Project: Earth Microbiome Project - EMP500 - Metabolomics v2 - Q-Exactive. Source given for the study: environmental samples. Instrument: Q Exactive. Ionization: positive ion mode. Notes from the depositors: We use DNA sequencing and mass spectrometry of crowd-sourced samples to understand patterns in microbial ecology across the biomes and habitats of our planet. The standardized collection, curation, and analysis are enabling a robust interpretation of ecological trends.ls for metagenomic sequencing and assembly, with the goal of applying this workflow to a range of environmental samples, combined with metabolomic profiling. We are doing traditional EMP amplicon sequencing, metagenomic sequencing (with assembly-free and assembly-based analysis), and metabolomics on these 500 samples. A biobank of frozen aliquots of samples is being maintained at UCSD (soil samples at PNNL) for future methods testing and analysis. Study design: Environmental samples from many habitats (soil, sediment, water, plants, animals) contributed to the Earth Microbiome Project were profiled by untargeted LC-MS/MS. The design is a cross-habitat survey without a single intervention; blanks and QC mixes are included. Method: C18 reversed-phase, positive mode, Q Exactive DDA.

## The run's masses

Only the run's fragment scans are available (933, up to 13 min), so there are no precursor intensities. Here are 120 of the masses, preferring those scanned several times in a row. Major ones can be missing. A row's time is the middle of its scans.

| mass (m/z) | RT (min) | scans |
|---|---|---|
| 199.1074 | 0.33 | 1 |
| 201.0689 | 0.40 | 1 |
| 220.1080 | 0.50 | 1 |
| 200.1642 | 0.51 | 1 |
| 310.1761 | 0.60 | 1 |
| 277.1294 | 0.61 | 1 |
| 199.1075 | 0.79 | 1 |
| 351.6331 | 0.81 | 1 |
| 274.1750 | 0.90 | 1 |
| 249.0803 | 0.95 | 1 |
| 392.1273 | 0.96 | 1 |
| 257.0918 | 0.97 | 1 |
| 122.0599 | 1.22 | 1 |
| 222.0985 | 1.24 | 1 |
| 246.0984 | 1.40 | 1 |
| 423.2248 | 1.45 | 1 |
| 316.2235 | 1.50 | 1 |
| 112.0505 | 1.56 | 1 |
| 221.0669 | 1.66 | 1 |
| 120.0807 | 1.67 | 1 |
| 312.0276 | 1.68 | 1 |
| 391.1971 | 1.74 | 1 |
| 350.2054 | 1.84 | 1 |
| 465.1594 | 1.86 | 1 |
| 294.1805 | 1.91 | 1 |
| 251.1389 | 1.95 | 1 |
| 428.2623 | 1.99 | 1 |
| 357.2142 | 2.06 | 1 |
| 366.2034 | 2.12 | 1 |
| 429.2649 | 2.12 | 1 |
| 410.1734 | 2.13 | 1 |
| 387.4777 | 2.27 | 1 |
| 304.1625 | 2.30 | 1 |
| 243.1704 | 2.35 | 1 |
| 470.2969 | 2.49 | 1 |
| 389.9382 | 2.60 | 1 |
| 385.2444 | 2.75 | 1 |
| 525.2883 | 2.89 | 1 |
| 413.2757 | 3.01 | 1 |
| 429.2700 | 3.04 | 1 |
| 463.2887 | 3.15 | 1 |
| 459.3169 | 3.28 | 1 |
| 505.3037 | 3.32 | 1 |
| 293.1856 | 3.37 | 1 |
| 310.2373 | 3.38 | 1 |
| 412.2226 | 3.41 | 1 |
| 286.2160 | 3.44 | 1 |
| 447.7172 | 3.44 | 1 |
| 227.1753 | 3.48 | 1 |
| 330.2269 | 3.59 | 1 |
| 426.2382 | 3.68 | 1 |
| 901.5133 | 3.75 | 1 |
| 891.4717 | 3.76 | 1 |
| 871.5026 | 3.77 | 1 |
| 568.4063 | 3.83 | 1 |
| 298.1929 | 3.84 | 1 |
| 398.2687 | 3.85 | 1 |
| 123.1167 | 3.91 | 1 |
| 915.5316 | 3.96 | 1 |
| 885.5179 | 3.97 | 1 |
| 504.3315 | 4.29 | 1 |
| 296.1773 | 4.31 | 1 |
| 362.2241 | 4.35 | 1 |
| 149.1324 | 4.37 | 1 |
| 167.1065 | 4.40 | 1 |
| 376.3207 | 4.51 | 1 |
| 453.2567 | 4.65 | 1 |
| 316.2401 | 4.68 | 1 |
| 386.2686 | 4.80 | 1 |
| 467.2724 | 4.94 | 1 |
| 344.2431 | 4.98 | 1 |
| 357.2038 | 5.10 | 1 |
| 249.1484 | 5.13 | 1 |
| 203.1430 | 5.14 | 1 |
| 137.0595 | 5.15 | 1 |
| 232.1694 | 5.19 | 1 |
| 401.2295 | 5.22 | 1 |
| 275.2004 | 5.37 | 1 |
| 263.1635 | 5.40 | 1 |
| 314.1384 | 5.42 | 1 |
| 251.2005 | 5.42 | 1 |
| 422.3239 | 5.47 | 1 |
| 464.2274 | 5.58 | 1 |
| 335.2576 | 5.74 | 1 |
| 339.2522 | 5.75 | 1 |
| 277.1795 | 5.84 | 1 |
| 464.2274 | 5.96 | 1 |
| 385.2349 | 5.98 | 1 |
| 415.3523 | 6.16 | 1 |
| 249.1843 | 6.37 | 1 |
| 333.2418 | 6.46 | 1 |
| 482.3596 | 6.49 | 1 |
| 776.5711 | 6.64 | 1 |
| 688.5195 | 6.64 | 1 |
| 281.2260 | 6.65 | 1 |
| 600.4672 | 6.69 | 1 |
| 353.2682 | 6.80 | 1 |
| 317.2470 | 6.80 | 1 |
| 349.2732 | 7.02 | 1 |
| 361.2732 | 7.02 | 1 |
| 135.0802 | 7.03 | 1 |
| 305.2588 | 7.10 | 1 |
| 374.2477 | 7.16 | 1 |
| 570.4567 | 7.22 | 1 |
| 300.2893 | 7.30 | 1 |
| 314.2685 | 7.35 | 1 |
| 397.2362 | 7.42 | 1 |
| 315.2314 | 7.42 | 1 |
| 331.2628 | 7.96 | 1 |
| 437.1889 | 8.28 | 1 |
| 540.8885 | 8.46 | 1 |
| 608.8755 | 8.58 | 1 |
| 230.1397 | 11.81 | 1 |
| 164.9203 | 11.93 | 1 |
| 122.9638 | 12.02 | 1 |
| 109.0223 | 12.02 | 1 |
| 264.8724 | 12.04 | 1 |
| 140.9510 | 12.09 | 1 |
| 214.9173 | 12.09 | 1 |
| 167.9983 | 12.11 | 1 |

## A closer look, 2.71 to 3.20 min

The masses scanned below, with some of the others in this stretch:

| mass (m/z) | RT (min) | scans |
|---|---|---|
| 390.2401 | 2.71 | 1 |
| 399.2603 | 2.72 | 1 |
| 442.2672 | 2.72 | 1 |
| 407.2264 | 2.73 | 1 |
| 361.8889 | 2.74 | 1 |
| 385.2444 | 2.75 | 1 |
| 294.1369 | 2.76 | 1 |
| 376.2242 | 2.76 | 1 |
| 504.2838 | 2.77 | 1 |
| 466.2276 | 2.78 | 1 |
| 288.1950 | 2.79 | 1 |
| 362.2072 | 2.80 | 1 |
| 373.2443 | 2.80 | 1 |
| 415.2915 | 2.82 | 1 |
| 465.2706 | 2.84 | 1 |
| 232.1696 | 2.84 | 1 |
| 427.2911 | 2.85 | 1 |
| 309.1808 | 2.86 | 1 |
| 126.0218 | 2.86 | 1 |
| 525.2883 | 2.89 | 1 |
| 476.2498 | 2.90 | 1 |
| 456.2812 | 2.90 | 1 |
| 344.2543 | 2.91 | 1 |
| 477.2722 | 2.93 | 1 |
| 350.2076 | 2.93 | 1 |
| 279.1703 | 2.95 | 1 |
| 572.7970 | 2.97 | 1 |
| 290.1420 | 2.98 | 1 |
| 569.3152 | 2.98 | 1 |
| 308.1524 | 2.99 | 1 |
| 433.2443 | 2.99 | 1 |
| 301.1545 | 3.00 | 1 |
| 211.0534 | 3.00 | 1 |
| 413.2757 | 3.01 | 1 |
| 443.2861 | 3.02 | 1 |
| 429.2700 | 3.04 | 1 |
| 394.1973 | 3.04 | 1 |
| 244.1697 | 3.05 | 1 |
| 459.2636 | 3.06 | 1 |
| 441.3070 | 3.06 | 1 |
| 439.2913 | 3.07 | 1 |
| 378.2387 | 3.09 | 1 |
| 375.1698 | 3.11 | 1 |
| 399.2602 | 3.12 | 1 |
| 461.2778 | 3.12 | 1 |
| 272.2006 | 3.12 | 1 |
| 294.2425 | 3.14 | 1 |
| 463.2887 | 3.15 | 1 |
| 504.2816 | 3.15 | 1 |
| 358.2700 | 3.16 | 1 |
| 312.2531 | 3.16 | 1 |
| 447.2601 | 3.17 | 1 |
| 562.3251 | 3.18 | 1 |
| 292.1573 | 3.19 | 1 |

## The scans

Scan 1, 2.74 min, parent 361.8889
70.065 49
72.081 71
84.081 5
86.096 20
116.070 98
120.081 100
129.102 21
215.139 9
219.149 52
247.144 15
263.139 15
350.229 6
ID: Low-mass fragments fit 129.102 C6H13N2O+, 120.081 C8H10N+, 116.070 C5H10NO2+, 86.096 C5H12N+, 72.081 C4H10N+, 70.065 C4H8N+.

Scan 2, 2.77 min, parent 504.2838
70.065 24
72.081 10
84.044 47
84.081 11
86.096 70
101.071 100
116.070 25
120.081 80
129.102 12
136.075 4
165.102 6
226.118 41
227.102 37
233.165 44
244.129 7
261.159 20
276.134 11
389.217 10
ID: Likely formula C25H37N5O6 ([M+H]+, ion C25H38N5O6+). (p = 0.99). Class: Carboxylic acids and derivatives.
Ranked candidates for C25H37N5O6 [M+H]+: CC(C)CC(NC(=O)C(N)Cc1ccccc1)C(=O)NC(CCC(N)=O)C(=O)N1CCCC1C(=O)O (in silico): 0.19; none of these: 0.81
Fragment ions: 70.065 C4H8N+; 72.081 C4H10N+; 84.044 C4H6NO+; 84.081 C5H10N+; 86.096 C5H12N+; 101.071 C4H9N2O+; 116.070 C5H10NO2+; 120.081 C8H10N+; 129.102 C6H13N2O+; 136.075 C8H10NO+; 165.102 C9H13N2O+; 226.118 C10H16N3O3+; 227.102 C10H15N2O4+; 233.165 C14H21N2O+; 244.129 C10H18N3O4+; 261.159 C15H21N2O2+; 276.134 C14H18N3O3+; 389.217 C20H29N4O4+

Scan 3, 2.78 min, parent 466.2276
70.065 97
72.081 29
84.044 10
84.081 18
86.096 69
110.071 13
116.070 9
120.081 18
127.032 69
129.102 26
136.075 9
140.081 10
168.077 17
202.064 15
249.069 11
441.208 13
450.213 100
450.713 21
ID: Low-mass fragments fit 168.077 C7H10N3O2+, 140.081 C6H10N3O+, 136.075 C8H10NO+, 129.102 C6H13N2O+, 120.081 C8H10N+, 116.070 C5H10NO2+, 110.071 C5H8N3+, 86.096 C5H12N+, 84.081 C5H10N+, 84.044 C4H6NO+, 72.081 C4H10N+, 70.065 C4H8N+.

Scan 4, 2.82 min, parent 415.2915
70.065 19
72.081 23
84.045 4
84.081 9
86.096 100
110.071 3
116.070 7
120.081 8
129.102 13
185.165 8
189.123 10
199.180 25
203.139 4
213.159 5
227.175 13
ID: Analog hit: isoleucylisoleucyllysine | CCC(C)C(N)C(=O)NC(C(=O)NC(CCCCN)C(=O)O)C(C)CC | [M+H]+ | delta +42.0106 | +C2H2O. (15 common, 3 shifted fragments) Likely C20H38N4O5, observed as [M+H]+. The link is tentative.
Fragment ions: 70.065 C4H8N+; 72.081 C4H10N+; 84.045 C4H6NO+; 84.081 C5H10N+; 86.096 C5H12N+; 110.071 C5H8N3+; 116.070 C5H10NO2+; 120.081 C8H10N+; 129.102 C6H13N2O+; 189.123 C8H17N2O3+; 199.180 C11H23N2O+; 227.175 C12H23N2O2+

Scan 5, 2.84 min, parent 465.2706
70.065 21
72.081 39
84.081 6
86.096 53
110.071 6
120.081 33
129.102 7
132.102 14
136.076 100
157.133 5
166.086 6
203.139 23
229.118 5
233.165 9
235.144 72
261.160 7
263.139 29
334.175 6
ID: Likely formula C23H36N4O6 ([M+H]+, ion C23H37N4O6+). (p = 0.96).
Fragment ions: 70.065 C4H8N+; 72.081 C4H10N+; 84.081 C5H10N+; 86.096 C5H12N+; 110.071 C5H8N3+; 120.081 C8H10N+; 129.102 C6H13N2O+; 132.102 C6H14NO2+; 136.076 C8H10NO+; 157.133 C8H17N2O+; 166.086 C9H12NO2+; 203.139 C9H19N2O3+; 229.118 C10H17N2O4+; 233.165 C14H21N2O+; 235.144 C13H19N2O2+; 261.160 C15H21N2O2+; 263.139 C14H19N2O3+; 334.175 C17H24N3O4+

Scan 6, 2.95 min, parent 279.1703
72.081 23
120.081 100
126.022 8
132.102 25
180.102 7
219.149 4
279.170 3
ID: Likely formula C15H22N2O3 ([M+H]+, ion C15H23N2O3+). (p = 0.84). Class: Carboxylic acids and derivatives.
Fragment ions: 72.081 C4H10N+; 120.081 C8H10N+; 132.102 C6H14NO2+; 180.102 C10H14NO2+ (loss of C5H9NO); 279.170 precursor

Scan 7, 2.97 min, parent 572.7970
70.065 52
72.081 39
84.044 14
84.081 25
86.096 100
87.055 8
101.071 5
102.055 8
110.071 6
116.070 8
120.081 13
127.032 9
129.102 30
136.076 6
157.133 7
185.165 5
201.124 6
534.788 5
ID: Low-mass fragments fit 157.133 C8H17N2O+, 136.076 C8H10NO+, 129.102 C6H13N2O+, 120.081 C8H10N+, 116.070 C5H10NO2+, 110.071 C5H8N3+, 102.055 C4H8NO2+, 101.071 C4H9N2O+, 87.055 C3H7N2O+, 86.096 C5H12N+, 84.081 C5H10N+, 84.044 C4H6NO+, 72.081 C4H10N+, 70.065 C4H8N+.

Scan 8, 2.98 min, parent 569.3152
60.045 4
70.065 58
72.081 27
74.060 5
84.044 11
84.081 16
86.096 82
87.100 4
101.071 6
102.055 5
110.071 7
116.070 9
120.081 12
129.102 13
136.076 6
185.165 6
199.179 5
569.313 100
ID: Low-mass fragments fit 136.076 C8H10NO+, 129.102 C6H13N2O+, 120.081 C8H10N+, 116.070 C5H10NO2+, 110.071 C5H8N3+, 102.055 C4H8NO2+, 101.071 C4H9N2O+, 86.096 C5H12N+, 84.081 C5H10N+, 84.044 C4H6NO+, 74.060 C3H8NO+, 72.081 C4H10N+, 70.065 C4H8N+, 60.045 C2H6NO+. Tentative formulas, best first: C39H41N2O2+ 0.39; C23H41N10O7+ 0.12.

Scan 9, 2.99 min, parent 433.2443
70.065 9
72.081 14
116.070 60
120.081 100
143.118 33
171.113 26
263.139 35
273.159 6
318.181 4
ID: Likely formula C22H32N4O5 ([M+H]+, ion C22H33N4O5+). (p = 0.99). Class: Polypeptides.
Ranked candidates for C22H32N4O5 [M+H]+: CC(N)C(=O)NC(C(=O)NC(Cc1ccccc1)C(=O)N1CCCC1C(=O)O)C(C)C (in silico): 0.14; none of these: 0.86
Fragment ions: 70.065 C4H8N+; 72.081 C4H10N+; 116.070 C5H10NO2+; 120.081 C8H10N+; 143.118 C7H15N2O+; 171.113 C8H15N2O2+; 263.139 C14H19N2O3+; 273.159 C16H21N2O2+; 318.181 C17H24N3O3+

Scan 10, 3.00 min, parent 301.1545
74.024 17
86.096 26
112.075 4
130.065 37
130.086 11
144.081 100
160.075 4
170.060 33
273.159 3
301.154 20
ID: Ion formula C17H21N2O3+; adduct and structure open. (p = 0.99).
Fragment ions: 74.024 C2H4NO2+; 86.096 C5H12N+; 130.065 C9H8N+; 130.086 C6H12NO2+; 144.081 C10H10N+; 170.060 C11H8NO+; 301.154 precursor

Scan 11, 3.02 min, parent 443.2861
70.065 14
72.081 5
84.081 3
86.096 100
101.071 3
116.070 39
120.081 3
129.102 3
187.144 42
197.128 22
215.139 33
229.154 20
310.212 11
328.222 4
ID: Likely formula C21H38N4O6 ([M+H]+, ion C21H39N4O6+). (p = 0.98).
Ranked candidates for C21H38N4O6 [M+H]+: CCC(C)C(NC(=O)C(N)C(C)O)C(=O)NC(C(=O)N1CCCC1C(=O)O)C(C)CC (in silico): 0.07; CCC(C)C(NC(=O)C(N)C(C)O)C(=O)NC(CC(C)C)C(=O)N1CCCC1C(=O)O (in silico): 0.04; none of these: 0.89
Fragment ions: 70.065 C4H8N+; 72.081 C4H10N+; 86.096 C5H12N+; 116.070 C5H10NO2+; 187.144 C9H19N2O2+; 197.128 C10H17N2O2+; 215.139 C10H19N2O3+; 229.154 C11H21N2O3+; 310.212 C16H28N3O3+

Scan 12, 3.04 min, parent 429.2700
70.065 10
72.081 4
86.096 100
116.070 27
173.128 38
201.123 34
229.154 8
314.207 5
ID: Likely formula C20H36N4O6 ([M+H]+, ion C20H37N4O6+). (p = 1.00). Class: Polypeptides.
Fragment ions: 70.065 C4H8N+; 72.081 C4H10N+; 86.096 C5H12N+; 116.070 C5H10NO2+; 173.128 C8H17N2O2+; 201.123 C9H17N2O3+; 229.154 C11H21N2O3+; 314.207 C15H28N3O4+

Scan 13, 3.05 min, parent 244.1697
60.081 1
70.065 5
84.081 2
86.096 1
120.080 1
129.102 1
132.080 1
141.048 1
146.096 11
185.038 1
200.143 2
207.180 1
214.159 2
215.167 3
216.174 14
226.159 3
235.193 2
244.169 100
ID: Ion formula C16H22NO+; adduct and structure open. (p = 0.99).
Fragment ions: 60.081 C3H10N+; 70.065 C4H8N+; 84.081 C5H10N+; 86.096 C5H12N+; 120.080 C8H10N+; 132.080 C9H10N+; 146.096 C10H12N+ (loss of C6H10O); 200.143 C14H18N+ (loss of C2H4O); 214.159 C15H20N+ (loss of CH2O); 215.167 C15H21N+•; 216.174 C15H22N+ (loss of CO); 226.159 C16H20N+ (loss of H2O); 244.169 precursor

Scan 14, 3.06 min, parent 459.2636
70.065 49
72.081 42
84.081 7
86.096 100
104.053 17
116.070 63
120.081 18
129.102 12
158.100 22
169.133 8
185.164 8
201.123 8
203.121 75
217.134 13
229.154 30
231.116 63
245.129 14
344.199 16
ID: Likely formula C21H38N4O5S ([M+H]+, ion C21H39N4O5S+). (p = 0.98).
Fragment ions: 70.065 C4H8N+; 72.081 C4H10N+; 84.081 C5H10N+; 86.096 C5H12N+; 104.053 C4H10NS+; 116.070 C5H10NO2+; 120.081 C8H10N+; 129.102 C6H13N2O+; 158.100 C8H16NS+; 169.133 C9H17N2O+; 185.164 C10H21N2O+; 201.123 C9H17N2O3+; 203.121 C9H19N2OS+; 217.134 C13H17N2O+; 229.154 C11H21N2O3+; 245.129 C14H17N2O2+; 344.199 C16H30N3O3S+

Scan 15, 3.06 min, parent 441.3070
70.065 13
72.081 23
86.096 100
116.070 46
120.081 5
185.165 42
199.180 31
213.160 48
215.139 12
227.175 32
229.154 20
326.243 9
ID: Likely formula C22H40N4O5 ([M+H]+, ion C22H41N4O5+). (p = 0.99).
Fragment ions: 70.065 C4H8N+; 72.081 C4H10N+; 86.096 C5H12N+; 116.070 C5H10NO2+; 120.081 C8H10N+; 185.165 C10H21N2O+; 199.180 C11H23N2O+; 213.160 C11H21N2O2+; 215.139 C10H19N2O3+; 227.175 C12H23N2O2+; 229.154 C11H21N2O3+; 326.243 C17H32N3O3+

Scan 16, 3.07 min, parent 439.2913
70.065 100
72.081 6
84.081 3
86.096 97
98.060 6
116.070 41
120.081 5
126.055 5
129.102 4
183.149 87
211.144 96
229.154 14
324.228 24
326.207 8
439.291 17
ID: Likely formula C22H38N4O5 ([M+H]+, ion C22H39N4O5+). (p = 0.96). Class: Polypeptides.
Ranked candidates for C22H38N4O5 [M+H]+: CC(C)CC(N)C(=O)N1CCCC1C(=O)N1CCCC1C(=O)NC(CC(C)C)C(=O)O: 0.04; CCC(C)C(NC(=O)C1CCCN1C(=O)C1CCCN1C(=O)C(N)CC(C)C)C(=O)O (in silico): 0.04; CCC(C)C(N)C(=O)N1CCCC1C(=O)N1CCCC1C(=O)NC(C(=O)O)C(C)CC (in silico): 0.03; CCC(C)C(N)C(=O)N1CCCC1C(=O)N1CCCC1C(=O)NC(CC(C)C)C(=O)O (in silico): 0.03; none of these: 0.86
Fragment ions: 70.065 C4H8N+; 72.081 C4H10N+; 86.096 C5H12N+; 98.060 C5H8NO+; 116.070 C5H10NO2+; 120.081 C8H10N+; 126.055 C6H8NO2+; 183.149 C10H19N2O+; 211.144 C11H19N2O2+; 229.154 C11H21N2O3+; 324.228 C17H30N3O3+; 326.207 C16H28N3O4+; 439.291 precursor

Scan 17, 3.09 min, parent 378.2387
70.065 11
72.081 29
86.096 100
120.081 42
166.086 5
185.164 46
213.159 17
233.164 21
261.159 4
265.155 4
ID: Likely formula C20H31N3O4 ([M+H]+, ion C20H32N3O4+). (p = 1.00).
Ranked candidates for C20H31N3O4 [M+H]+: Ile-Phe-Val, CCC(C)C(N)C(=O)NC(Cc1ccccc1)C(=O)NC(C(=O)O)C(C)C: 0.23; Leu-Phe-Val, CC(C)CC(N)C(=O)NC(Cc1ccccc1)C(=O)NC(C(=O)O)C(C)C: 0.05; Leu-Val-Phe, CC(C)CC(N)C(=O)NC(C(=O)NC(Cc1ccccc1)C(=O)O)C(C)C: 0.04; none of these: 0.68
Fragment ions: 70.065 C4H8N+; 72.081 C4H10N+; 86.096 C5H12N+; 120.081 C8H10N+; 166.086 C9H12NO2+; 185.164 C10H21N2O+; 213.159 C11H21N2O2+; 233.164 C14H21N2O+; 261.159 C15H21N2O2+; 265.155 C14H21N2O3+

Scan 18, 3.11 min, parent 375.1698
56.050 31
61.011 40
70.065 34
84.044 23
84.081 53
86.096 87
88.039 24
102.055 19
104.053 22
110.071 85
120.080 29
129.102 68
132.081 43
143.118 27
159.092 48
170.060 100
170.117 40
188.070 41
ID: Low-mass fragments fit 170.117 C9H16NO2+, 159.092 C10H11N2+, 143.118 C7H15N2O+, 132.081 C9H10N+, 129.102 C6H13N2O+, 120.080 C8H10N+, 110.071 C5H8N3+, 102.055 C4H8NO2+, 88.039 C3H6NO2+, 86.096 C5H12N+, 84.081 C5H10N+, 84.044 C4H6NO+, 70.065 C4H8N+, 56.050 C3H6N+. Tentative formulas, best first: C15H27N4O5S+ 0.16.

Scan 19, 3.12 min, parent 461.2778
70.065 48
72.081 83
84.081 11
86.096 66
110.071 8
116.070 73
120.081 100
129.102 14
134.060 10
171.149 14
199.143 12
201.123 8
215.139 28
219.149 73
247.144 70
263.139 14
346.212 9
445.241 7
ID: Likely formula C24H36N4O5 ([M+H]+, ion C24H37N4O5+). (p = 0.93). Class: Polypeptides.
Ranked candidates for C24H36N4O5 [M+H]+: CC(C)C(NC(=O)C(N)Cc1ccccc1)C(=O)NC(C(=O)N1CCCC1C(=O)O)C(C)C (in silico): 0.13; CC(C)C(N)C(=O)NC(Cc1ccccc1)C(=O)NC(C(=O)N1CCCC1C(=O)O)C(C)C (in silico): 0.03; none of these: 0.84
Fragment ions: 70.065 C4H8N+; 72.081 C4H10N+; 84.081 C5H10N+; 86.096 C5H12N+; 110.071 C5H8N3+; 116.070 C5H10NO2+; 120.081 C8H10N+; 129.102 C6H13N2O+; 134.060 C8H8NO+; 171.149 C9H19N2O+; 199.143 C10H19N2O2+; 201.123 C9H17N2O3+; 215.139 C10H19N2O3+; 219.149 C13H19N2O+; 247.144 C14H19N2O2+; 263.139 C14H19N2O3+; 346.212 C19H28N3O3+

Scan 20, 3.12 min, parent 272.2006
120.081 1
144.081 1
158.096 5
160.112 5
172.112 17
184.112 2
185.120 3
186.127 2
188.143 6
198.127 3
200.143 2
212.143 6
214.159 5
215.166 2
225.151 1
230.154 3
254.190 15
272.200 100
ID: Likely formula C18H25NO ([M+H]+, ion C18H26NO+). (p = 0.93).
Fragment ions: 120.081 C8H10N+; 144.081 C10H10N+; 158.096 C11H12N+; 160.112 C11H14N+; 172.112 C12H14N+; 184.112 C13H14N+ (loss of C5H12O); 185.120 C13H15N+•; 186.127 C13H16N+ (loss of C5H10O); 188.143 C13H18N+ (loss of C5H8O); 198.127 C14H16N+ (loss of C4H10O); 200.143 C14H18N+ (loss of C4H8O); 212.143 C15H18N+ (loss of C3H8O); 214.159 C15H20N+ (loss of C3H6O); 215.166 C15H21N+•; 230.154 C15H20NO+ (loss of C3H6); 254.190 C18H24N+ (loss of H2O); 272.200 precursor

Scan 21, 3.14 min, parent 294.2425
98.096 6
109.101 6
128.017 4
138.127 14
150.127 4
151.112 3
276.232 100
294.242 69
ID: Ion formula C18H32NO2+; adduct and structure open. (p = 1.00).
Fragment ions: 98.096 C6H12N+; 109.101 C8H13+; 138.127 C9H16N+; 276.232 C18H30NO+ (loss of H2O); 294.242 precursor

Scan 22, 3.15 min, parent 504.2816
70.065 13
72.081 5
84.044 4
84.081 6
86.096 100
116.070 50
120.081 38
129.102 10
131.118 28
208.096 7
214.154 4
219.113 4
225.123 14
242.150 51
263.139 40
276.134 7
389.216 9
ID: Likely formula C25H37N5O6 ([M+H]+, ion C25H38N5O6+). (p = 1.00).
Ranked candidates for C25H37N5O6 [M+H]+: CC(C)CC(N)C(=O)NC(CCC(N)=O)C(=O)NC(Cc1ccccc1)C(=O)N1CCCC1C(=O)O (in silico): 0.18; none of these: 0.82
Fragment ions: 70.065 C4H8N+; 72.081 C4H10N+; 84.081 C5H10N+; 86.096 C5H12N+; 116.070 C5H10NO2+; 120.081 C8H10N+; 129.102 C6H13N2O+; 131.118 C6H15N2O+; 208.096 C11H14NO3+; 219.113 C12H15N2O2+; 225.123 C11H17N2O3+; 242.150 C11H20N3O3+; 263.139 C14H19N2O3+; 276.134 C14H18N3O3+

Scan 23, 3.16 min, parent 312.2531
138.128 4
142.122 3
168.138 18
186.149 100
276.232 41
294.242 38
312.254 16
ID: Likely formula C18H33NO3 ([M+H]+, ion C18H34NO3+). (p = 0.87).
Fragment ions: 138.128 C9H16N+; 168.138 C10H18NO+; 186.149 C10H20NO2+; 276.232 C18H30NO+ (loss of 2 H2O); 294.242 C18H32NO2+ (loss of H2O); 312.254 precursor

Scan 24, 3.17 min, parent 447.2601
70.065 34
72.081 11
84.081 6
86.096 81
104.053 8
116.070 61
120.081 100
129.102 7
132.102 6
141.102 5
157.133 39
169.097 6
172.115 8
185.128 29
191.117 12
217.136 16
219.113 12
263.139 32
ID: Likely formula C23H34N4O5 ([M+H]+, ion C23H35N4O5+). (p = 0.96). Class: Polypeptides.
Fragment ions: 70.065 C4H8N+; 72.081 C4H10N+; 84.081 C5H10N+; 86.096 C5H12N+; 116.070 C5H10NO2+; 120.081 C8H10N+; 129.102 C6H13N2O+; 132.102 C6H14NO2+; 141.102 C7H13N2O+; 157.133 C8H17N2O+; 169.097 C8H13N2O2+; 185.128 C9H17N2O2+; 191.117 C11H15N2O+; 219.113 C12H15N2O2+; 263.139 C14H19N2O3+

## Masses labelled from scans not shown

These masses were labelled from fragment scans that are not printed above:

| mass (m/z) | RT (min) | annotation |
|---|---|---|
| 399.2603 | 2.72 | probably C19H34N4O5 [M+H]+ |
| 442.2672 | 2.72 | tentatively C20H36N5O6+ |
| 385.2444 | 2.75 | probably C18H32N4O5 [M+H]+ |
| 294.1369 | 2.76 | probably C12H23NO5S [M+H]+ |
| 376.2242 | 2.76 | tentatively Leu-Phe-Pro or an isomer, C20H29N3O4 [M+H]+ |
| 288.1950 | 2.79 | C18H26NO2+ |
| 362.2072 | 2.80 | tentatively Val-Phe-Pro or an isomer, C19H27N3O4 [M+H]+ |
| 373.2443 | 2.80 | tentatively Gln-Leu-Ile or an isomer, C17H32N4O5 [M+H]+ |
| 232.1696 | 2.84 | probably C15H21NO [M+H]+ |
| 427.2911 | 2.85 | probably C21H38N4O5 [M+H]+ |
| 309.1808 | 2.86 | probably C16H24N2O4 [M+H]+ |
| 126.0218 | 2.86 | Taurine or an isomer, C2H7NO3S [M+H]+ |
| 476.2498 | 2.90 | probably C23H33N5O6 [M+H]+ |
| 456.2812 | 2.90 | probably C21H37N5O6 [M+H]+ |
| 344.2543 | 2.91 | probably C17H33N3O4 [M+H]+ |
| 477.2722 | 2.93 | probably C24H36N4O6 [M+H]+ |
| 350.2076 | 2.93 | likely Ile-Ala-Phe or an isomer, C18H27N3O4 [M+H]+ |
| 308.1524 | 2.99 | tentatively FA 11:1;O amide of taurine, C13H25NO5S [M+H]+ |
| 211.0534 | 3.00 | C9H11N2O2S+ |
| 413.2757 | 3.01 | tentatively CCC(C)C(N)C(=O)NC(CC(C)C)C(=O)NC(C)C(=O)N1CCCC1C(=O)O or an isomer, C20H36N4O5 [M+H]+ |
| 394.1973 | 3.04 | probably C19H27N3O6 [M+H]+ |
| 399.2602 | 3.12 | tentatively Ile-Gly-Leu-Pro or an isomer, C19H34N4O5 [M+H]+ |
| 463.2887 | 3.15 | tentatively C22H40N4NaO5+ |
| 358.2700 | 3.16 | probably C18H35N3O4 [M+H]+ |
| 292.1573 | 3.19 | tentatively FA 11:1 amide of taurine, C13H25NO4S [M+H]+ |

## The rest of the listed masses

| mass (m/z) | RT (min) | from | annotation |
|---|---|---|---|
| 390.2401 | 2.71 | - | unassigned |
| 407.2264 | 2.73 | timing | probably [M+Na]+ of the molecule that gives 385.2444 (C18H32N4O5) |
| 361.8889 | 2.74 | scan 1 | unassigned |
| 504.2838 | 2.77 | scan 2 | probably C25H37N5O6 [M+H]+ |
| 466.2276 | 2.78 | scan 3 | unassigned |
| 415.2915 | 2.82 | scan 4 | probably C20H38N4O5 [M+H]+ |
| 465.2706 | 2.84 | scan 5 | probably C23H36N4O6 [M+H]+ |
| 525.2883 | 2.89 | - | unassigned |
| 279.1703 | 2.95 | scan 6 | probably C15H22N2O3 [M+H]+ |
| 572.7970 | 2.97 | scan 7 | unassigned |
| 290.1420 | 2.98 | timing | probably [M+H-H2O]+ of the molecule that gives 308.1524 (tentatively FA 11:1;O amide of taurine) |
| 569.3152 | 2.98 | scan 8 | unassigned |
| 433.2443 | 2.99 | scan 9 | probably C22H32N4O5 [M+H]+ |
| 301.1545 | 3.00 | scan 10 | C17H21N2O3+ |
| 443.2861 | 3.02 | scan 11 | probably C21H38N4O6 [M+H]+ |
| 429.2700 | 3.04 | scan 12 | probably C20H36N4O6 [M+H]+ |
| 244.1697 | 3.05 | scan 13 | C16H22NO+ |
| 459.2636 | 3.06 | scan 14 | probably C21H38N4O5S [M+H]+ |
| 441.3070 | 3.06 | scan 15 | probably C22H40N4O5 [M+H]+ |
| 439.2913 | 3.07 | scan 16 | probably C22H38N4O5 [M+H]+ |
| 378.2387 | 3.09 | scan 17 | probably C20H31N3O4 [M+H]+ |
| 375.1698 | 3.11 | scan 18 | unassigned |
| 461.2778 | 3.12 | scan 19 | probably C24H36N4O5 [M+H]+ |
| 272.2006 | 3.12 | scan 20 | probably C18H25NO [M+H]+ |
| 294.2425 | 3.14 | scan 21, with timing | probably [M+H-H2O]+ of the molecule that gives 312.2531 (C18H33NO3) |
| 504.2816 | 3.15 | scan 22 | probably C25H37N5O6 [M+H]+ |
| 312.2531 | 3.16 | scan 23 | probably C18H33NO3 [M+H]+ |
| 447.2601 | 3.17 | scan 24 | probably C23H34N4O5 [M+H]+ |
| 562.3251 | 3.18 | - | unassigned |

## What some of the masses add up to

- At 2.75 min, 2 masses probably come from one molecule, C18H32N4O5: 385.2444 [M+H]+ and 407.2264 [M+Na]+.
- At 2.99 min, 2 masses probably come from one molecule, tentatively FA 11:1;O amide of taurine (C13H25NO5S): 308.1524 [M+H]+ and 290.1420 [M+H-H2O]+.
- At 3.16 min, 2 masses probably come from one molecule, C18H33NO3: 312.2531 [M+H]+ and 294.2425 [M+H-H2O]+.